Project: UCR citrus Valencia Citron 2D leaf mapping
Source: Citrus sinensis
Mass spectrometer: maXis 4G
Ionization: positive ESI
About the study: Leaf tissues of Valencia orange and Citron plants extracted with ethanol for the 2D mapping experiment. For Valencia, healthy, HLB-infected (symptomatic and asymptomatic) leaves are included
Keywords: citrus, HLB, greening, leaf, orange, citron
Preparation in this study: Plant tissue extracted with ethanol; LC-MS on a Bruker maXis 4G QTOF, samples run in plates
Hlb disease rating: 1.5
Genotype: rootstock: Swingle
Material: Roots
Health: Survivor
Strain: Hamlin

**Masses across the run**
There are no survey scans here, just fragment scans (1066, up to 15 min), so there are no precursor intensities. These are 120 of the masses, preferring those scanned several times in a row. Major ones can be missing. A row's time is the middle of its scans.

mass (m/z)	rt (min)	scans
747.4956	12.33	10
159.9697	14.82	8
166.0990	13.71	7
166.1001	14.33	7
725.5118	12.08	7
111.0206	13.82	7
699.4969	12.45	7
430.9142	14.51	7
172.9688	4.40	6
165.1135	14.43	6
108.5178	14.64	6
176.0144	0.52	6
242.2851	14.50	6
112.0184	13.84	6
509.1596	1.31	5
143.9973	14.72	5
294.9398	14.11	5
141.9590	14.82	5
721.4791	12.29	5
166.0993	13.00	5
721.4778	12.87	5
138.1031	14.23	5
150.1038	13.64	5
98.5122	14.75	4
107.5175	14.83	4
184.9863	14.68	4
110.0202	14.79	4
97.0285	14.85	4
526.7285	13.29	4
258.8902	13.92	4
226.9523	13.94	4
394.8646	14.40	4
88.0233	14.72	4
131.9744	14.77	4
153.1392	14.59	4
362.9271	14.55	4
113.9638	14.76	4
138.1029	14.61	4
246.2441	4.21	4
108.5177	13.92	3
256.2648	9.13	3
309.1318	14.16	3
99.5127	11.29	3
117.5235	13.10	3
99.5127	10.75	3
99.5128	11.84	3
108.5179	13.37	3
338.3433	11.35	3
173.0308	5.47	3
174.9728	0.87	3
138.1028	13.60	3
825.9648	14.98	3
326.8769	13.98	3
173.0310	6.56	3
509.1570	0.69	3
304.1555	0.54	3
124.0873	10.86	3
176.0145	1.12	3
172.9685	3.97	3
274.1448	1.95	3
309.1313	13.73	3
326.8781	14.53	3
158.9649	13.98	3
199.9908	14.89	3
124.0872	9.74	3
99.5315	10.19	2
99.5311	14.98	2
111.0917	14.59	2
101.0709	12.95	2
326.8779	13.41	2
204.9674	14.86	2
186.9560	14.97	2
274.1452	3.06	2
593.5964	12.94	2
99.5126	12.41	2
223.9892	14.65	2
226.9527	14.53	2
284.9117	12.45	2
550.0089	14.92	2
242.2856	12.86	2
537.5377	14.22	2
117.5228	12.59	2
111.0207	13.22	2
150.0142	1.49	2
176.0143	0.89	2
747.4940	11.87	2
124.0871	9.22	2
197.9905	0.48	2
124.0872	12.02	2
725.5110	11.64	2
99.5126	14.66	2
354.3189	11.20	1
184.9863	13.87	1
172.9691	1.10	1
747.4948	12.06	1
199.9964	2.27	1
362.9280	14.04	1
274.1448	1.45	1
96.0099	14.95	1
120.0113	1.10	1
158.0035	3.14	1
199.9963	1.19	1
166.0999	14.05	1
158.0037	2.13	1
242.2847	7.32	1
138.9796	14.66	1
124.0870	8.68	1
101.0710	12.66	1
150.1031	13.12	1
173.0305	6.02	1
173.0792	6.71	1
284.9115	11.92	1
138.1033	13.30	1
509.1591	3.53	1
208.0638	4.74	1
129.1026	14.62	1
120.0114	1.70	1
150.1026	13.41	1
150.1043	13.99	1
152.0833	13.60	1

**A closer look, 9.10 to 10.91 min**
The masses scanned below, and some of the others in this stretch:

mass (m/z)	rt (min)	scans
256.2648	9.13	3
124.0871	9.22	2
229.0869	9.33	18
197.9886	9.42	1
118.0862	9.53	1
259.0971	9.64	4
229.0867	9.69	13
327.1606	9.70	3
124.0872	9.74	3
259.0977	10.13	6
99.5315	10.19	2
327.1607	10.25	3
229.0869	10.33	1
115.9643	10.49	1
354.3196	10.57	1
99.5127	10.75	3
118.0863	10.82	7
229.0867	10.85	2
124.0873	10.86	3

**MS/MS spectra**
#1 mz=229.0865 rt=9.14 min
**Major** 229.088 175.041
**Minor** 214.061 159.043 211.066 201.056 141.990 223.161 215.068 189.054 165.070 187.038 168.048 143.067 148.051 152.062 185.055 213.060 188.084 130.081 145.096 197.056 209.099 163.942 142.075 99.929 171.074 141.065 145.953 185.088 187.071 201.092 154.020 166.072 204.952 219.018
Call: Composition C14H13O3+; not identified further.

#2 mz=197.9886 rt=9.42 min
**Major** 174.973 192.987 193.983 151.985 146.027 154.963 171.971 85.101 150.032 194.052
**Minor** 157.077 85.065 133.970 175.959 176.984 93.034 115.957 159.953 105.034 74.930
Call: Reads as inorganic or metal-containing ion. A better scan would help confirm this. Confidence 0.78.

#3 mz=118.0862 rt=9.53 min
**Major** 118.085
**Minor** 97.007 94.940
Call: Ion formula probably C5H12NO2+. A better scan would help confirm this.

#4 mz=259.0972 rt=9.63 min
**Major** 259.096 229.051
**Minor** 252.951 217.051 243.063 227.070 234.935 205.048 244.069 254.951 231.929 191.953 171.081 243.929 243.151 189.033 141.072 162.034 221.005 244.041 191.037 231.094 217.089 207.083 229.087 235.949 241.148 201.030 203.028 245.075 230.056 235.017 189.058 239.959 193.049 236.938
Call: Composition C15H15O4+; not identified further. Confidence 0.98.
Chance of each structure for C15H14O4 [M+H]+:
  5-Methoxyseselin, COc1cc2c(c3oc(=O)ccc13)C=CC(C)(C)O2 9%
  4-methoxy-8,8-dimethylpyrano[2,3-f]chromen-2-one, COc1cc(=O)oc2c3c(ccc12)OC(C)(C)C=C3 8%
  CC1C=C2CC(=O)c3cc(O)c(O)cc3OC2=CC1 3%
  other 80%
Annotated peaks:
  m/z 171.081 C12H11O+
  m/z 193.049 C10H9O4+
  m/z 205.048 C11H9O4+
  m/z 217.051 C12H9O4+
  m/z 227.070 C14H11O3+
  m/z 229.051 C13H9O4+
  m/z 229.087 C14H13O3+
  m/z 243.063 C14H11O4+
  m/z 259.096 precursor

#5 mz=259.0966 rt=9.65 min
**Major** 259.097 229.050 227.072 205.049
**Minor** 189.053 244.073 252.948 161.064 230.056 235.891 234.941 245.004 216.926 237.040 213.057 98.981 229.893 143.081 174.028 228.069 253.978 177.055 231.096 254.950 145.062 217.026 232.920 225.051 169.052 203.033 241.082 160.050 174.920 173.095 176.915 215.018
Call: Composition C15H15O4+; not identified further.

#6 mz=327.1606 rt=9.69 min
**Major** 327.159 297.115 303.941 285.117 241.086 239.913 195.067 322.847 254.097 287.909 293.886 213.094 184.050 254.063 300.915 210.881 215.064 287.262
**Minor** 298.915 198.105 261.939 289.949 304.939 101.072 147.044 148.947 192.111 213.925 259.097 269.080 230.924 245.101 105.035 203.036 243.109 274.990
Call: Composition C20H23O4+; not identified further. A better scan would help confirm this.

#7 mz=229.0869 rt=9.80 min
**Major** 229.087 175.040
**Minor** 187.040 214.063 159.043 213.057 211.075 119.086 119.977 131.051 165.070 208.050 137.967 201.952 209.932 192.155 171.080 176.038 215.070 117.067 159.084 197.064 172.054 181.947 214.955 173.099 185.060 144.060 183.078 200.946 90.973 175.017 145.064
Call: Composition C14H13O3+; not identified further. Confidence 0.97.
Annotated peaks:
  m/z 131.051 C9H7O+
  m/z 145.064 C10H9O+
  m/z 159.043 C10H7O2+
  m/z 165.070 C13H9+
  m/z 171.080 C12H11O+
  m/z 175.040 C10H7O3+
  m/z 185.060 C12H9O2+
  m/z 187.040 C11H7O3+
  m/z 211.075 C14H11O2+
  m/z 215.070 C13H11O3+
  m/z 229.087 precursor

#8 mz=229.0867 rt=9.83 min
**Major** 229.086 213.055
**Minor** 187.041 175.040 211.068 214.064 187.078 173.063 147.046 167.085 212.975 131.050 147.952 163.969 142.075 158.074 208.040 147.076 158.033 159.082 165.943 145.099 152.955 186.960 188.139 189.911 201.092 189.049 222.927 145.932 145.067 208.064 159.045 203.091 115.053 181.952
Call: Ion formula probably C14H13O3+. Confidence 0.85.
Chance of each structure:
  Marmesin, CC(C)(O)C1Cc2cc3ccc(=O)oc3cc2O1 as [M+H-H2O]+ 18%
  CC1CC(=O)c2cc3c(cc21)C(=O)CCC3=O as [M+H]+ 7%
  2-prop-1-en-2-yl-2,3-dihydrofuro[2,3-g]chromen-6-one, C=C(C)C1Cc2cc3oc(=O)ccc3cc2O1 as [M+H]+ 6%
  other 69%
Annotated peaks:
  m/z 115.053 C9H7+
  m/z 131.050 C9H7O+
  m/z 159.045 C10H7O2+
  m/z 159.082 C11H11O+
  m/z 167.085 C13H11+
  m/z 175.040 C10H7O3+
  m/z 201.092 C13H13O2+
  m/z 213.055 C13H9O3+
  m/z 229.086 precursor

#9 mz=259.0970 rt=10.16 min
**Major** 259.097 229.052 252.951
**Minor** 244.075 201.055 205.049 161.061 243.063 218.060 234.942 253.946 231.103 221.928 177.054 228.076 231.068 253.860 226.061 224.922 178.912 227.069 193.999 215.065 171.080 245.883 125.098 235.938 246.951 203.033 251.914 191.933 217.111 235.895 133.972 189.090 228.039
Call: Ion formula probably C15H15O4+.

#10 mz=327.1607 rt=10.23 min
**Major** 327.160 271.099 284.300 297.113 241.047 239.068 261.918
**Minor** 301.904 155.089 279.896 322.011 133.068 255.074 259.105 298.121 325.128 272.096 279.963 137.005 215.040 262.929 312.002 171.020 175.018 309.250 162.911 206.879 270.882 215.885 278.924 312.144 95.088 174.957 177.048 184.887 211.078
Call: Composition C20H23O4+; not identified further. A better scan would help confirm this.

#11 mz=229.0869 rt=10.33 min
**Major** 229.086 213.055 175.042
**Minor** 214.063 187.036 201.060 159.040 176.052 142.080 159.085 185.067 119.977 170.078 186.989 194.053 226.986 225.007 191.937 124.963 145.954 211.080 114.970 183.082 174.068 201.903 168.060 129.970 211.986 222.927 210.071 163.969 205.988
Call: Ion formula probably C14H13O3+.

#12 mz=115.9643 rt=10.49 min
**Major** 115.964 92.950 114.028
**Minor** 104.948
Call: Reads as inorganic or metal-containing ion. A better scan would help confirm this. Confidence 0.78.

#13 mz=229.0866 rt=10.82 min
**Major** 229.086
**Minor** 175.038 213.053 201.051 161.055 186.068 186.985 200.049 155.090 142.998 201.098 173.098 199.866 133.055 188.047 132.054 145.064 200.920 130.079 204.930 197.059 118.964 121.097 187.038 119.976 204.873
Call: Ion formula probably C14H13O3+.

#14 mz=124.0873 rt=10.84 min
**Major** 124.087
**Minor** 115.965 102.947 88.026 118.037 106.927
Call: Composition C6H10N3+; not identified further. A better scan would help confirm this.

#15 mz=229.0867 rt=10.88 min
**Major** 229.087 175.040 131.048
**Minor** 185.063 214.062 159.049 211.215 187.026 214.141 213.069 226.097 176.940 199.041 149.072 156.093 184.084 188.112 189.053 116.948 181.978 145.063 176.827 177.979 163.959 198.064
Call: Ion formula probably C14H13O3+.

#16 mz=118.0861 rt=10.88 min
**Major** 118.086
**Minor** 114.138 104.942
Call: Ion formula probably C5H12NO2+. A better scan would help confirm this.

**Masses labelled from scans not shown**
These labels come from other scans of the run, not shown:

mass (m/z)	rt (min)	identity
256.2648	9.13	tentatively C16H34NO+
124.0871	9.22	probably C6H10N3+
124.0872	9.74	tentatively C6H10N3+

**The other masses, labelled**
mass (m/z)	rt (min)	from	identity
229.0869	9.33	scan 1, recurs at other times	probably C14H13O3+ (perhaps background, or a peak's tail)
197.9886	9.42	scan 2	probably an inorganic or metal-containing ion
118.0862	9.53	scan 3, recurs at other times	tentatively C5H12NO2+ (perhaps background, or a peak's tail)
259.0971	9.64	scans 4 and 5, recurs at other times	C15H15O4+ (perhaps background, or a peak's tail)
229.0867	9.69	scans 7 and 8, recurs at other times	C14H13O3+ (perhaps background, or a peak's tail)
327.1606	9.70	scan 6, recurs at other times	probably C20H23O4+ (perhaps background, or a peak's tail)
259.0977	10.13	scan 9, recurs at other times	tentatively C15H15O4+ (perhaps background, or a peak's tail)
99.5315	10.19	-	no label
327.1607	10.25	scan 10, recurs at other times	probably C20H23O4+ (perhaps background, or a peak's tail)
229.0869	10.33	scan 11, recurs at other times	tentatively C14H13O3+ (perhaps background, or a peak's tail)
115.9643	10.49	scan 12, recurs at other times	probably an inorganic or metal-containing ion (perhaps background, or a peak's tail)
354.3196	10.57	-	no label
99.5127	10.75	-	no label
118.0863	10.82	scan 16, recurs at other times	tentatively C5H12NO2+ (perhaps background, or a peak's tail)
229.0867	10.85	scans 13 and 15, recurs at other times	tentatively C14H13O3+ (perhaps background, or a peak's tail)
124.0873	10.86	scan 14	probably C6H10N3+